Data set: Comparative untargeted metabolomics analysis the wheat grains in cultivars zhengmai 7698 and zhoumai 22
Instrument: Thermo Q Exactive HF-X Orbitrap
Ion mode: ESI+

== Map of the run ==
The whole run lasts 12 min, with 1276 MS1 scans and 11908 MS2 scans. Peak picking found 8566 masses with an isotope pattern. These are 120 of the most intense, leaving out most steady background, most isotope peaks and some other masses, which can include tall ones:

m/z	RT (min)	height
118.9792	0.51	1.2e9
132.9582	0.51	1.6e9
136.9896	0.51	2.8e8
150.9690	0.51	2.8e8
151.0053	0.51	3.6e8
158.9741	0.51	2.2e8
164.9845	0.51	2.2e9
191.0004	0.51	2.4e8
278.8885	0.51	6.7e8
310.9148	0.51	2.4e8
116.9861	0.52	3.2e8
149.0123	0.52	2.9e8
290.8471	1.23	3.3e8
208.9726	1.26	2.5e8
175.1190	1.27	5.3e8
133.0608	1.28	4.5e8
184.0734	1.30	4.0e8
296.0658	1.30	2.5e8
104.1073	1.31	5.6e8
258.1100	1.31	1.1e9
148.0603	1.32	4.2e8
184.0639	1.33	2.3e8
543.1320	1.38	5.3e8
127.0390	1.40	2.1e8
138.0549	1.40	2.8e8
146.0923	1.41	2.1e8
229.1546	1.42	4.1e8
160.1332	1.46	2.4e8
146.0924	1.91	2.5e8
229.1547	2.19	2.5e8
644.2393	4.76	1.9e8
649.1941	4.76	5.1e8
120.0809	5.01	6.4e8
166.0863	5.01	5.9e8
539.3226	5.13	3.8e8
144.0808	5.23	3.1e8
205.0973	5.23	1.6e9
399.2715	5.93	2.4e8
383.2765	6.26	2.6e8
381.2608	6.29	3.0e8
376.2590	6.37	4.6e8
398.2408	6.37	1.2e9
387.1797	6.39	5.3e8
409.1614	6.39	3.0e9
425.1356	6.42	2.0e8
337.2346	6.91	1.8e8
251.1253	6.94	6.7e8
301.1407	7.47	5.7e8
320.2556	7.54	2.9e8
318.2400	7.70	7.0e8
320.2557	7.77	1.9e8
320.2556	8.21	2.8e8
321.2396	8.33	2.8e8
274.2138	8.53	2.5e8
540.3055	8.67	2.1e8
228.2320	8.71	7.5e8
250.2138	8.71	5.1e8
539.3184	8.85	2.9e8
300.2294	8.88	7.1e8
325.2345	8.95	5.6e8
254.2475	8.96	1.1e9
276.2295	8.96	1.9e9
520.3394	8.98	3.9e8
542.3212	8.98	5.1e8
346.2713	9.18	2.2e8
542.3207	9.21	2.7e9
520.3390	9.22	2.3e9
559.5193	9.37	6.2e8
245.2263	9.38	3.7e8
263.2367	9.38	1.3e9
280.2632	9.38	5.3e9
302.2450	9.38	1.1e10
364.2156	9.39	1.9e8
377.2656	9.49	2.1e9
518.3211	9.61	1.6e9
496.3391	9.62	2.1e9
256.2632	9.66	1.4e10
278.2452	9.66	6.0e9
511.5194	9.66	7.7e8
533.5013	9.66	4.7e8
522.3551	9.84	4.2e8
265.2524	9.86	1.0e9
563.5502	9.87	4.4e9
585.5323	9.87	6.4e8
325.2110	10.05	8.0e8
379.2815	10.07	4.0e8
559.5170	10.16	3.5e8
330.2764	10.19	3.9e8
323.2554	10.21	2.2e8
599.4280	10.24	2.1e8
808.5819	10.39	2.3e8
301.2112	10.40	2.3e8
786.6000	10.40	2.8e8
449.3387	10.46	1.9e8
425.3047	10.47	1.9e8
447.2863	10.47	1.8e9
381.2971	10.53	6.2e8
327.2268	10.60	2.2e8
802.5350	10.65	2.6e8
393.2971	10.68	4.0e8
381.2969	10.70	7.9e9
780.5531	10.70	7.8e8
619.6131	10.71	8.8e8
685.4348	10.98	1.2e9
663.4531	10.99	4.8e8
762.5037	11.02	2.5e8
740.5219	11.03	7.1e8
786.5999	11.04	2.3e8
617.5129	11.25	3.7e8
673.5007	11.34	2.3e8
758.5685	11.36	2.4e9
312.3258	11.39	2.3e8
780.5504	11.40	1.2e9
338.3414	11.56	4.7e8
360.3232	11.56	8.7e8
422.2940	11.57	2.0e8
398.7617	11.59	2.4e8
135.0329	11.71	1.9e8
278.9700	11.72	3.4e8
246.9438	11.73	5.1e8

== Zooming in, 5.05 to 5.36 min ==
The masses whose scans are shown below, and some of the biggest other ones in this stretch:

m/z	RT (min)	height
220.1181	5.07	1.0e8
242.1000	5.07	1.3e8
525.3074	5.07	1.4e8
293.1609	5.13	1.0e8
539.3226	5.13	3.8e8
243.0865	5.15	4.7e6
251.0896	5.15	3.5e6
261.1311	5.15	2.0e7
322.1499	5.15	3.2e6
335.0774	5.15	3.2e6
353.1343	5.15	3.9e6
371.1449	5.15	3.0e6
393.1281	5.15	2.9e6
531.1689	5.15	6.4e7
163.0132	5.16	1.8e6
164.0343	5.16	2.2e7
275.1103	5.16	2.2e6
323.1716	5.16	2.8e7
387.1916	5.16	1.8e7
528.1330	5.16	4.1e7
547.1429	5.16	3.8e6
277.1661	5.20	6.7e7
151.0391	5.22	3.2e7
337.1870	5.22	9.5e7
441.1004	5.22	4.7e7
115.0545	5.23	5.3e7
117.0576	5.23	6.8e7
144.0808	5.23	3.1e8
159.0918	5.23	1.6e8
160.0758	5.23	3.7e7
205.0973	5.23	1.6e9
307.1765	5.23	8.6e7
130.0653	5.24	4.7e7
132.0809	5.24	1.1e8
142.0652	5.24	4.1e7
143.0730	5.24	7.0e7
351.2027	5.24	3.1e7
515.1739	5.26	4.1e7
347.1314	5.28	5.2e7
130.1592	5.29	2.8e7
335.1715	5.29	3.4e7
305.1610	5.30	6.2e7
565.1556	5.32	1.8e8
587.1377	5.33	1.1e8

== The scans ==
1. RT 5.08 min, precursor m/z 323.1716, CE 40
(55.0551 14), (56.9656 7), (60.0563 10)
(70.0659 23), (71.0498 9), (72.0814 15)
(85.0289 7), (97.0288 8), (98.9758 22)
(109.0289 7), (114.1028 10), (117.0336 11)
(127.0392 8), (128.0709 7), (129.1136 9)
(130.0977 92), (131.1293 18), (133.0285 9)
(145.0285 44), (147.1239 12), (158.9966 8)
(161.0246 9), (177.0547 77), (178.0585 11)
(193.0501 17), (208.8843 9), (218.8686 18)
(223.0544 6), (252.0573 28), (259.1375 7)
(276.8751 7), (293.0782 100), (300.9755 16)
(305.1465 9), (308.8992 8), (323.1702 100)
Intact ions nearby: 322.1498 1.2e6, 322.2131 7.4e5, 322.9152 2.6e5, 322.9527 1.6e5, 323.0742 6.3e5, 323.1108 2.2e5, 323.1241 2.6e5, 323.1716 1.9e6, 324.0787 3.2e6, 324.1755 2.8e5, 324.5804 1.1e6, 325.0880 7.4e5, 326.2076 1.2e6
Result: Fragments with one fitting formula: 147.1239 C5H15N4O+, 131.1293 C5H15N4+, 130.0977 C5H12N3O+, 129.1136 C5H13N4+, 128.0709 C6H10NO2+, 114.1028 C5H12N3+, 109.0289 C6H5O2+, 97.0288 C5H5O2+, 85.0289 C4H5O2+, 72.0814 C4H10N+, 71.0498 C4H7O+, 70.0659 C4H8N+, 55.0551 C4H7+. Commonly read as 70.0659 (proline immonium), though other structures fit. Formula: undetermined. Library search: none.

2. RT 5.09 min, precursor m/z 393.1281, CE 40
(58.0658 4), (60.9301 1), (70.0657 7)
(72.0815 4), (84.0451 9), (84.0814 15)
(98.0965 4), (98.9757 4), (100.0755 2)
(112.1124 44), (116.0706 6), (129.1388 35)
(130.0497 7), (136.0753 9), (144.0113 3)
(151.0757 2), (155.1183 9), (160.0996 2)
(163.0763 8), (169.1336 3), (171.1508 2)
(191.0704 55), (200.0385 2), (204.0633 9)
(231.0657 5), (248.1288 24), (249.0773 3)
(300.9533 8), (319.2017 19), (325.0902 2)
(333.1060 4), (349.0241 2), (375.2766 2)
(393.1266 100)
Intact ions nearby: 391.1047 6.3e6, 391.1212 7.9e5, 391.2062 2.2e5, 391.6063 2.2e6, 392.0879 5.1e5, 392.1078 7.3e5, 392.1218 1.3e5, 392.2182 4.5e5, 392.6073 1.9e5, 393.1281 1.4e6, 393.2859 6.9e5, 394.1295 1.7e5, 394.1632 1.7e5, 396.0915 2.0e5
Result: Ion formula probably C16H22N2NaO8+. This ion alone may not settle the call.
Annotated peaks:
- 58.0658: C3H8N+
- 70.0657: C4H8N+
- 72.0815: C4H10N+
- 84.0451: C4H6NO+
- 84.0814: C5H10N+
- 98.0965: C6H12N+
- 112.1124: C7H14N+
- 116.0706: C5H10NO2+
- 129.1388: C7H17N2+
- 130.0497: C5H8NO3+
- 136.0753: C8H10NO+
- 151.0757: C9H11O2+
- 155.1183: C8H15N2O+
- 163.0763: C10H11O2+
- 169.1336: C9H17N2O+
- 191.0704: C11H11O3+
- 204.0633: C9H11NNaO3+ (loss of C7H11NO5)
- 231.0657: C13H11O4+
- 248.1288: C14H18NO3+ (loss of C2H4NNaO5)
- 249.0773: C13H13O5+ (loss of C3H9N2NaO3)
- 333.1060: C14H18N2NaO6+ (loss of C2H4O2)
- 393.1266: C16H22N2NaO8+ (precursor)

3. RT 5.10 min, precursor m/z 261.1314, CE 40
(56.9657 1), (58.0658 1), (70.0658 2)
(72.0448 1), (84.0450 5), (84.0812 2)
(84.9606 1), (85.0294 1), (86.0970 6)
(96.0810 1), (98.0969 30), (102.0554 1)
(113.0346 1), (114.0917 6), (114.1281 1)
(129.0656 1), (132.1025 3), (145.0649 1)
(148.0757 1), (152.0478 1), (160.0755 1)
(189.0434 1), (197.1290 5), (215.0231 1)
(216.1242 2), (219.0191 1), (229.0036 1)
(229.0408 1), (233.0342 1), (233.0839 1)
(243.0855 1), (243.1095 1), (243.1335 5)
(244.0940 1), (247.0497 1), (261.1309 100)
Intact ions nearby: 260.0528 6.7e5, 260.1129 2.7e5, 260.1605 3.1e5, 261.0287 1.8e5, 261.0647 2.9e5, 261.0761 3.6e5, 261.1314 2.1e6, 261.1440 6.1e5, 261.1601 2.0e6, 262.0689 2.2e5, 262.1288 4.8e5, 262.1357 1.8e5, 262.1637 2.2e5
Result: Fragments with one fitting formula: 132.1025 C6H14NO2+, 114.0917 C6H12NO+, 98.0969 C6H12N+, 86.0970 C5H12N+, 84.0812 C5H10N+, 84.0450 C4H6NO+, 70.0658 C4H8N+. Commonly read as 86.0970 (leucine or isoleucine immonium), 84.0450 (glutamate or glutamine fragment), though other structures fit. Formula: undetermined. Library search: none. The spectrum may be mixed.

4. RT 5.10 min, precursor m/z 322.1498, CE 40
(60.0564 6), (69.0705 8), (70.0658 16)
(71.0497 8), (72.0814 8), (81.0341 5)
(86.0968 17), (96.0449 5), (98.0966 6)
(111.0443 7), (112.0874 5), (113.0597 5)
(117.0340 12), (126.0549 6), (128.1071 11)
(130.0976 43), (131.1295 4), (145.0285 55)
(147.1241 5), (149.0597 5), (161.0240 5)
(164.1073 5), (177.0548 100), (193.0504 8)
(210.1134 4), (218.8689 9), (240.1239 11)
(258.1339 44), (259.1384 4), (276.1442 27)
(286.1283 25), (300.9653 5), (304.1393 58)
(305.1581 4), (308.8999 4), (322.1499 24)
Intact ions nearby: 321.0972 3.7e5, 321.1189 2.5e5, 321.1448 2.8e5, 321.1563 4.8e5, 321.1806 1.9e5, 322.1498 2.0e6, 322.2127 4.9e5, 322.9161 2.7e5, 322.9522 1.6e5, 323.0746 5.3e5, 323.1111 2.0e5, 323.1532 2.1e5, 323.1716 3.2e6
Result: C13H24NO8+; most likely C13H23NO8 as [M+H]+. No structure assigned.
Annotated peaks:
- 69.0705: C5H9+
- 70.0658: C4H8N+
- 71.0497: C4H7O+
- 72.0814: C4H10N+
- 81.0341: C5H5O+
- 86.0968: C5H12N+
- 96.0449: C5H6NO+
- 98.0966: C6H12N+
- 111.0443: C6H7O2+
- 113.0597: C6H9O2+
- 117.0340: C8H5O+
- 126.0549: C6H8NO2+ (loss of C7H16O6)
- 128.1071: C7H14NO+ (loss of C6H10O7)
- 145.0285: C9H5O2+
- 149.0597: C9H9O2+
- 161.0240: C9H5O3+
- 164.1073: C10H14NO+
- 177.0548: C10H9O3+
- 193.0504: C10H9O4+
- 210.1134: C11H16NO3+
- 240.1239: C12H18NO4+
- 258.1339: C12H20NO5+ (loss of CH2O2 + H2O)
- 276.1442: C12H22NO6+ (loss of CH2O2)
- 286.1283: C13H20NO6+ (loss of 2 H2O)
- 304.1393: C13H22NO7+ (loss of H2O)
- 322.1499: C13H24NO8+ (precursor)

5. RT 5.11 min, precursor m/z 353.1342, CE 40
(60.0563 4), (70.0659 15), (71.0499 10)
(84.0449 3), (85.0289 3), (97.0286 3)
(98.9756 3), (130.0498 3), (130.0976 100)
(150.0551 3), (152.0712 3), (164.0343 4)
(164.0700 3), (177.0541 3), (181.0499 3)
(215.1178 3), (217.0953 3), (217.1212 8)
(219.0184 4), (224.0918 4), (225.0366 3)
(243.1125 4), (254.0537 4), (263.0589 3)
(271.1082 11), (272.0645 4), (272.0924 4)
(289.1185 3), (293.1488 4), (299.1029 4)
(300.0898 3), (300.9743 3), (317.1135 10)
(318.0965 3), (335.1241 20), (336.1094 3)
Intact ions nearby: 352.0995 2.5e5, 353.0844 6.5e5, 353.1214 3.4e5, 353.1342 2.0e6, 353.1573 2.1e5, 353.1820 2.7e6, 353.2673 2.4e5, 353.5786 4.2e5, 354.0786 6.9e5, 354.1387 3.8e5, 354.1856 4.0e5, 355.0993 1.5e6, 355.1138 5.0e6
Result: Ion formula C16H21N2O7+; adduct and structure open. This ion alone may not settle the call. The spectrum may be mixed.

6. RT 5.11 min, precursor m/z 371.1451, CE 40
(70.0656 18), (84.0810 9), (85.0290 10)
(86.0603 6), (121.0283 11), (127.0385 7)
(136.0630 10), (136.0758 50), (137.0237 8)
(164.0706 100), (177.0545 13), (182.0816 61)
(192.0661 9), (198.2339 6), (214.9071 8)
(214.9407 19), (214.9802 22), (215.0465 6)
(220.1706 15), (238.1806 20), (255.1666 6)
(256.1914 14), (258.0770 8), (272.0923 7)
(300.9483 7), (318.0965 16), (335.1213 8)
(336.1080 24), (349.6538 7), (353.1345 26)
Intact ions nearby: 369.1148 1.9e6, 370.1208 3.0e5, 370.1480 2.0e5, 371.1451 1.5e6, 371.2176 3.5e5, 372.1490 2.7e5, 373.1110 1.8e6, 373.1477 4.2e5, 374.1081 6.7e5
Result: Ion formula probably C16H23N2O8+.
Annotated peaks:
- 70.0656: C4H8N+
- 84.0810: C5H10N+
- 85.0290: C4H5O2+
- 86.0603: C4H8NO+
- 121.0283: C7H5O2+
- 127.0385: C6H7O3+
- 136.0630: C7H8N2O+•
- 136.0758: C8H10NO+
- 137.0237: C7H5O3+
- 164.0706: C9H10NO2+
- 177.0545: C10H9O3+ (loss of C6H14N2O5)
- 182.0816: C9H12NO3+ (loss of C7H11NO5)
- 192.0661: C10H10NO3+ (loss of C6H13NO5)
- 220.1706: C14H22NO+ (loss of C2HNO7)
- 258.0770: C14H12NO4+
- 272.0923: C15H14NO4+
- 336.1080: C16H18NO7+ (loss of H2O + NH3)
- 353.1345: C16H21N2O7+ (loss of H2O)

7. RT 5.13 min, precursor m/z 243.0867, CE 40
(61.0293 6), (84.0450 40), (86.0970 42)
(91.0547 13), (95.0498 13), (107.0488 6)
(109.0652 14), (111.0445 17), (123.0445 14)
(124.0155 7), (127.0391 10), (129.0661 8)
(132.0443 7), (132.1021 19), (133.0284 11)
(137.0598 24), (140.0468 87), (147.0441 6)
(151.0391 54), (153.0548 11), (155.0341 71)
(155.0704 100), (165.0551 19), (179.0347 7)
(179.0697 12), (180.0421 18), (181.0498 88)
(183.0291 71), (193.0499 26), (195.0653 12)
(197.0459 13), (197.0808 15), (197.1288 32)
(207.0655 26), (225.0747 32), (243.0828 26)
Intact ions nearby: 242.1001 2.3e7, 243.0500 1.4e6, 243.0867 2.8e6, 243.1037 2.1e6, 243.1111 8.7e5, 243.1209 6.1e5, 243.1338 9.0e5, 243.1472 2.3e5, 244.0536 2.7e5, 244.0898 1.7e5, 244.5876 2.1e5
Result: Fragments with one fitting formula: 123.0445 C7H7O2+, 111.0445 C6H7O2+, 109.0652 C7H9O+, 95.0498 C6H7O+, 91.0547 C7H7+, 84.0450 C4H6NO+, 61.0293 C2H5O2+. Commonly read as 84.0450 (glutamate or glutamine fragment), though other structures fit. Formula: undetermined. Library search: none. The spectrum may be mixed.

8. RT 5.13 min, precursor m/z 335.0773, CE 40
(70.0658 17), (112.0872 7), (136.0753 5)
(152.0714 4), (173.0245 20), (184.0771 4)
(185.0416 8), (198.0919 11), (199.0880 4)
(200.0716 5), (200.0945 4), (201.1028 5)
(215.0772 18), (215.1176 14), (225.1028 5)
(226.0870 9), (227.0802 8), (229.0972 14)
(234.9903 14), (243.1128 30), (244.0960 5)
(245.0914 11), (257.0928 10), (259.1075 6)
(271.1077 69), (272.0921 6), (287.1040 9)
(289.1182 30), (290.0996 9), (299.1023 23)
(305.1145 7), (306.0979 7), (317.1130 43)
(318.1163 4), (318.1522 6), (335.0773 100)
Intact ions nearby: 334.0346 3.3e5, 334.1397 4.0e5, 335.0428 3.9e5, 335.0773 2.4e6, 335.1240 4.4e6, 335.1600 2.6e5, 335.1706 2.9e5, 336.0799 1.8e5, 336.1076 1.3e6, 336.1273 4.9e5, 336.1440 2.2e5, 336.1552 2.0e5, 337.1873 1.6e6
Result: Reads as metal adduct ion. The spectrum may be mixed.

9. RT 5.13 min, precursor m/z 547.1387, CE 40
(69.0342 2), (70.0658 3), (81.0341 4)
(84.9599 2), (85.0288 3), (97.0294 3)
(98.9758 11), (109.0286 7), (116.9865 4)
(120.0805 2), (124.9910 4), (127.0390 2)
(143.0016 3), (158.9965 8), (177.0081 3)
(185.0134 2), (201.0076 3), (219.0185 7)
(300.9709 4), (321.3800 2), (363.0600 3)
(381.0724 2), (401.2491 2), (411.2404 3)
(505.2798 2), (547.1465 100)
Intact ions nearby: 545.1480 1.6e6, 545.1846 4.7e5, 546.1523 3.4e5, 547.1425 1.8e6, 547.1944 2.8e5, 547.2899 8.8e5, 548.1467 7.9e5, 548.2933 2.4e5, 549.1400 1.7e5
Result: Fragments with one fitting formula: 120.0805 C8H10N+, 109.0286 C6H5O2+, 97.0294 C5H5O2+, 85.0288 C4H5O2+, 81.0341 C5H5O+, 70.0658 C4H8N+, 69.0342 C4H5O+. Commonly read as 70.0658 (proline immonium), though other structures fit. Formula: undetermined. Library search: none.

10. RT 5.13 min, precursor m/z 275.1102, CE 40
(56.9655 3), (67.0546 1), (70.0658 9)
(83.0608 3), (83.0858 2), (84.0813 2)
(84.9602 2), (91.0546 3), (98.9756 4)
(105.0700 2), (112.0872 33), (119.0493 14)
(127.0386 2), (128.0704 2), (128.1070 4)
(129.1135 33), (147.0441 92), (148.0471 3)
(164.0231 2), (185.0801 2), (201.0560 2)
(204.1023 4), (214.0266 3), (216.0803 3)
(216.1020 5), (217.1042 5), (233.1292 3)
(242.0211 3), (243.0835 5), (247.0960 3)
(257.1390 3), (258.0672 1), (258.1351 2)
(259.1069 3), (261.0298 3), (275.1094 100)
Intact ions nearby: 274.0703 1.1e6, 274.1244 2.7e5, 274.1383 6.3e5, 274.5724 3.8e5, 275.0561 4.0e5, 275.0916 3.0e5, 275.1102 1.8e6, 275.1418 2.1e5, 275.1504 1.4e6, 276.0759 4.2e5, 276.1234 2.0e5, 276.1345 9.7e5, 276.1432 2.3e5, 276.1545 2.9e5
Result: Fragments with one fitting formula: 129.1135 C5H13N4+, 112.0872 C5H10N3+, 70.0658 C4H8N+. Formula: undetermined. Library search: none. The spectrum may be mixed.

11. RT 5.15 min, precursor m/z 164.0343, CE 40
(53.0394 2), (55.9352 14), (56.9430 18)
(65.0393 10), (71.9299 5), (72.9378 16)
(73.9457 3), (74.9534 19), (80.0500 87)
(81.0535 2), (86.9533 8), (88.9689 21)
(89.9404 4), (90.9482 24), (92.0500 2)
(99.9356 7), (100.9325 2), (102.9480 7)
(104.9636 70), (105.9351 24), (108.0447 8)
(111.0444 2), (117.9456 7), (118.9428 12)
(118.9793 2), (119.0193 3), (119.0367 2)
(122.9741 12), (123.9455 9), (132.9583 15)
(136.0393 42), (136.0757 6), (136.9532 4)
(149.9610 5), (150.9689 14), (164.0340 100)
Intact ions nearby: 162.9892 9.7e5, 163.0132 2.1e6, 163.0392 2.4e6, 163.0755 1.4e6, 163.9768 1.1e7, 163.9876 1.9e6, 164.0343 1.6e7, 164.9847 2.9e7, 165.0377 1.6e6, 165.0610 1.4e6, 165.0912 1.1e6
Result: Ion formula probably C8H6NO3+. Much of the strong signal is not assigned to this ion.

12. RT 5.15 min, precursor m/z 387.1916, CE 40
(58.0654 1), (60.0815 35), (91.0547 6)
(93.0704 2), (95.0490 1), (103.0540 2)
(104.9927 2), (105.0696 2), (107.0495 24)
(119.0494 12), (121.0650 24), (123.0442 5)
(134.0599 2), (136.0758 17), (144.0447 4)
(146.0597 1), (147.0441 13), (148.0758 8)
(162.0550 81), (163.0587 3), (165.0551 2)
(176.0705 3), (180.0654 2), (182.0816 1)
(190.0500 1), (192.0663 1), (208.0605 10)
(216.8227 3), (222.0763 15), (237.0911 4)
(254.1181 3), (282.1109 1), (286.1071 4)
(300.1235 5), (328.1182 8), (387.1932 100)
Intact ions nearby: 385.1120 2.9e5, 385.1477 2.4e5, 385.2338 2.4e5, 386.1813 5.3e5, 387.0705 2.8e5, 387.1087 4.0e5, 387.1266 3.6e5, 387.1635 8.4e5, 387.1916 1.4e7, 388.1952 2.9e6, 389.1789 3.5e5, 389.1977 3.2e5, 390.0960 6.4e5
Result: C21H27N2O5+; most likely C21H27N2O5 as [M]+. No structure assigned. Class: Carboxylic acids and derivatives.
Annotated peaks:
- 60.0815: C3H10N+
- 91.0547: C7H7+
- 107.0495: C7H7O+
- 119.0494: C8H7O+
- 121.0650: C8H9O+
- 123.0442: C7H7O2+
- 136.0758: C8H10NO+
- 144.0447: C9H6NO+
- 147.0441: C9H7O2+
- 148.0758: C9H10NO+
- 162.0550: C9H8NO2+
- 208.0605: C10H10NO4+ (loss of C11H17NO)
- 222.0763: C11H12NO4+ (loss of C10H15NO)
- 237.0911: C16H13O2+ (loss of C5H14N2O3)
- 286.1071: C16H16NO4+ (loss of C5H11NO)
- 300.1235: C17H18NO4+ (loss of C4H9NO)
- 328.1182: C18H18NO5+ (loss of C3H9N)
- 387.1932: C21H27N2O5+ (precursor)
Structure candidates for C21H27N2O5 [M]+, most likely first:
- C[N+](C)(C)C(Cc1ccc(O)cc1)C(=O)NC(Cc1ccc(O)cc1)C(=O)O (in silico), p=0.22
- none of these, p=0.78

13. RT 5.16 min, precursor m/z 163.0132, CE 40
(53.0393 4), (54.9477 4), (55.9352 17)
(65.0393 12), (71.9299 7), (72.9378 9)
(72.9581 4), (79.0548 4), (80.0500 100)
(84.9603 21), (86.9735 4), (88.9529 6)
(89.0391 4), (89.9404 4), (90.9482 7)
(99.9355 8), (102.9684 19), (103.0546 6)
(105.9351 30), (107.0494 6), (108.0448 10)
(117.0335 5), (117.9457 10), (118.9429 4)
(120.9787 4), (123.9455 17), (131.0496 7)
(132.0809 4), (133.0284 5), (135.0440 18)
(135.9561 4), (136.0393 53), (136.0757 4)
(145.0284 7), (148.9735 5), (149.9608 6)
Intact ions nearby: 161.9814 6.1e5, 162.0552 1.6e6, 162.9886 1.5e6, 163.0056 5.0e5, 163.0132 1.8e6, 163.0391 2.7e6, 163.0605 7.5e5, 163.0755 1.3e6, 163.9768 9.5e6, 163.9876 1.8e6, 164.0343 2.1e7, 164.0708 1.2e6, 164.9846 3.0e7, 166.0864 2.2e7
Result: Formula: undetermined. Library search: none. The spectrum may be mixed.

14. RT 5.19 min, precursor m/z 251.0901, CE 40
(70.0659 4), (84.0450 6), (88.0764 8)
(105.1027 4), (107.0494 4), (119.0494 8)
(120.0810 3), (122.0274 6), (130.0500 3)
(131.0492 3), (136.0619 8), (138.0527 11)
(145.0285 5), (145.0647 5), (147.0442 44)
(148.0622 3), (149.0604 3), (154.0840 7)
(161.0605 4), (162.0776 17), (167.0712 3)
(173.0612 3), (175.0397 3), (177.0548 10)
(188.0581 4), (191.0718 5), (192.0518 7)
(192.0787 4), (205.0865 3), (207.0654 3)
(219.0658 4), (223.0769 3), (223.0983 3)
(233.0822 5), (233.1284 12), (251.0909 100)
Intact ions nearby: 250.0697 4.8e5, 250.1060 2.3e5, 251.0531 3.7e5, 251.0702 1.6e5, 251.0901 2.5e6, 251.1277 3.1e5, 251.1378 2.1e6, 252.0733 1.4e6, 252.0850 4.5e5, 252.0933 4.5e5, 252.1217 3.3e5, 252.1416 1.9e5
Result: C13H15O5+; most likely C13H14O5 as [M+H]+. No structure assigned. This scan alone may not settle the call. The spectrum may be mixed.
Annotated peaks:
- 107.0494: C7H7O+ (loss of C6H8O4)
- 119.0494: C8H7O+ (loss of C5H8O4)
- 131.0492: C9H7O+ (loss of C4H8O4)
- 145.0285: C9H5O2+ (loss of C4H10O3)
- 145.0647: C10H9O+ (loss of C3H6O4)
- 147.0442: C9H7O2+ (loss of C4H8O3)
- 149.0604: C9H9O2+ (loss of C4H6O3)
- 161.0605: C10H9O2+ (loss of C3H6O3)
- 167.0712: C9H11O3+ (loss of C4H4O2)
- 173.0612: C11H9O2+ (loss of C2H6O3)
- 175.0397: C10H7O3+ (loss of C3H8O2)
- 177.0548: C10H9O3+ (loss of C3H6O2)
- 191.0718: C11H11O3+ (loss of C2H4O2)
- 205.0865: C12H13O3+ (loss of CH2O2)
- 207.0654: C11H11O4+ (loss of C2H4O)
- 219.0658: C12H11O4+ (loss of CH4O)
- 233.0822: C13H13O4+ (loss of H2O)
- 251.0909: C13H15O5+ (precursor)

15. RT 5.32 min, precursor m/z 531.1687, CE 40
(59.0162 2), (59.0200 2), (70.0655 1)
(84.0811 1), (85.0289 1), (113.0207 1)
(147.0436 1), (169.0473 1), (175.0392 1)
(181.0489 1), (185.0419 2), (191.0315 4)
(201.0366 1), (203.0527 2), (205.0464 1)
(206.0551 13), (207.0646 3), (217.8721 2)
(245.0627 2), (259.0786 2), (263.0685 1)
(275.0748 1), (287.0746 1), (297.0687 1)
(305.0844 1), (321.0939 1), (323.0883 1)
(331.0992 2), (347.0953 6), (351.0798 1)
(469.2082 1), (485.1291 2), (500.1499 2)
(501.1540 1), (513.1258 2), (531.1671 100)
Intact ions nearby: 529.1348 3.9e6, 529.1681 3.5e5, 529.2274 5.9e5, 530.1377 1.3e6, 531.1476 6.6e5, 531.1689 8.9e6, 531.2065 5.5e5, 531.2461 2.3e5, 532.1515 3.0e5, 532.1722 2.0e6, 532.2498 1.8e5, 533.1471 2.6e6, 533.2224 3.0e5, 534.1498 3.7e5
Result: C21H32NaO14+; most likely C21H32O14 as [M+Na]+. No structure assigned.
Annotated peaks:
- 85.0289: C4H5O2+
- 113.0207: C3H6NaO3+
- 147.0436: C9H7O2+
- 169.0473: C6H10NaO4+
- 175.0392: C10H7O3+
- 185.0419: C6H10NaO5+
- 191.0315: C8H8NaO4+
- 201.0366: C6H10NaO6+
- 203.0527: C6H12NaO6+
- 206.0551: C9H11NaO4+•
- 245.0627: C8H14NaO7+
- 259.0786: C9H16NaO7+
- 275.0748: C9H16NaO8+
- 287.0746: C10H16NaO8+
- 305.0844: C10H18NaO9+
- 321.0939: C14H18NaO7+
- 347.0953: C12H20NaO10+ (loss of C9H12O4)
- 485.1291: C19H26NaO13+ (loss of C2H6O)
- 500.1499: C20H29NaO13+•
- 531.1671: C21H32NaO14+ (precursor)

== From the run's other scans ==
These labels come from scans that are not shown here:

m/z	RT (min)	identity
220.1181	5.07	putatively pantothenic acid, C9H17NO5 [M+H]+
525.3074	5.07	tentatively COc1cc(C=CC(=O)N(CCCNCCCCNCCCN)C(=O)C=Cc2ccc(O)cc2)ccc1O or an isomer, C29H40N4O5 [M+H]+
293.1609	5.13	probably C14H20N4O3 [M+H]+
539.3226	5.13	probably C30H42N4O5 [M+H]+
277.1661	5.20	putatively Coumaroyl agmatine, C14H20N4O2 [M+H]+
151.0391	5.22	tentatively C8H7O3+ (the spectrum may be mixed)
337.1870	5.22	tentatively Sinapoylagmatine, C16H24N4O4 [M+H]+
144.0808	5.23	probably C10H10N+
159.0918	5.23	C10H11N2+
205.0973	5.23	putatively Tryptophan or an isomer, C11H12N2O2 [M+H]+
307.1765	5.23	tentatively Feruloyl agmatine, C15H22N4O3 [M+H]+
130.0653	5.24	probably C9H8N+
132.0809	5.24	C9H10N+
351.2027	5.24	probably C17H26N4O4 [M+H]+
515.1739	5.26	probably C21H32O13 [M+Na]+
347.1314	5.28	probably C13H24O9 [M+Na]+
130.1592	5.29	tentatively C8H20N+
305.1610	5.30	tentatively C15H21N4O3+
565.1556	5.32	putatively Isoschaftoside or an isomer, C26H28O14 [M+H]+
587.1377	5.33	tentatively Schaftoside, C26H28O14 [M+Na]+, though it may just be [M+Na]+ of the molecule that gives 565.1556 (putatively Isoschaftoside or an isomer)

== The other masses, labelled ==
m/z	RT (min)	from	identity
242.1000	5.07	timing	probably [M+Na]+ of the molecule that gives 220.1181 (putatively pantothenic acid)
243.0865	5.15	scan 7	unassigned
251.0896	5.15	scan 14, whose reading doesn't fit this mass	unassigned
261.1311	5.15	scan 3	unassigned
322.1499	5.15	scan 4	probably C13H23NO8 [M+H]+
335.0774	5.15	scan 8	probably a metal adduct ion
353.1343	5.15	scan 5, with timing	probably [M+H-H2O]+ of the molecule that gives 371.1449 (tentatively C16H22N2O8)
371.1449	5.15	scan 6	tentatively C16H23N2O8+, which with 393.1281 and 353.1343 fits [M+H]+ of C16H22N2O8
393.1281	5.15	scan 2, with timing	probably [M+Na]+ of the molecule that gives 371.1449 (tentatively C16H22N2O8)
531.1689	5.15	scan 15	probably C21H32O14 [M+Na]+
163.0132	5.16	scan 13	unassigned
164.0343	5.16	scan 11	tentatively C8H6NO3+ (the spectrum may be mixed)
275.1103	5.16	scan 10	unassigned
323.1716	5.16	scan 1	unassigned
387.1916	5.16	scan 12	probably C21H27N2O5 [M]+
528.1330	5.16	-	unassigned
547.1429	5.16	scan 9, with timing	probably [M+K]+ of the molecule that gives 531.1689 (C21H32O14)
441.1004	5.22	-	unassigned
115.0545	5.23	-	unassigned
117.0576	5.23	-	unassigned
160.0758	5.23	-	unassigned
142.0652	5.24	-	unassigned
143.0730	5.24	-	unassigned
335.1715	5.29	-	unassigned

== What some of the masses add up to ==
- At 5.07 min, 2 masses probably come from one molecule, putatively pantothenic acid (C9H17NO5): 220.1181 [M+H]+ and 242.1000 [M+Na]+.
- At 5.15 min, 2 masses probably come from one molecule, C21H32O14: 531.1689 [M+Na]+ and 547.1429 [M+K]+.
- At 5.15 min, 3 masses probably come from one molecule, C16H22N2O8: 371.1449 [M+H]+, 393.1281 [M+Na]+ and 353.1343 [M+H-H2O]+.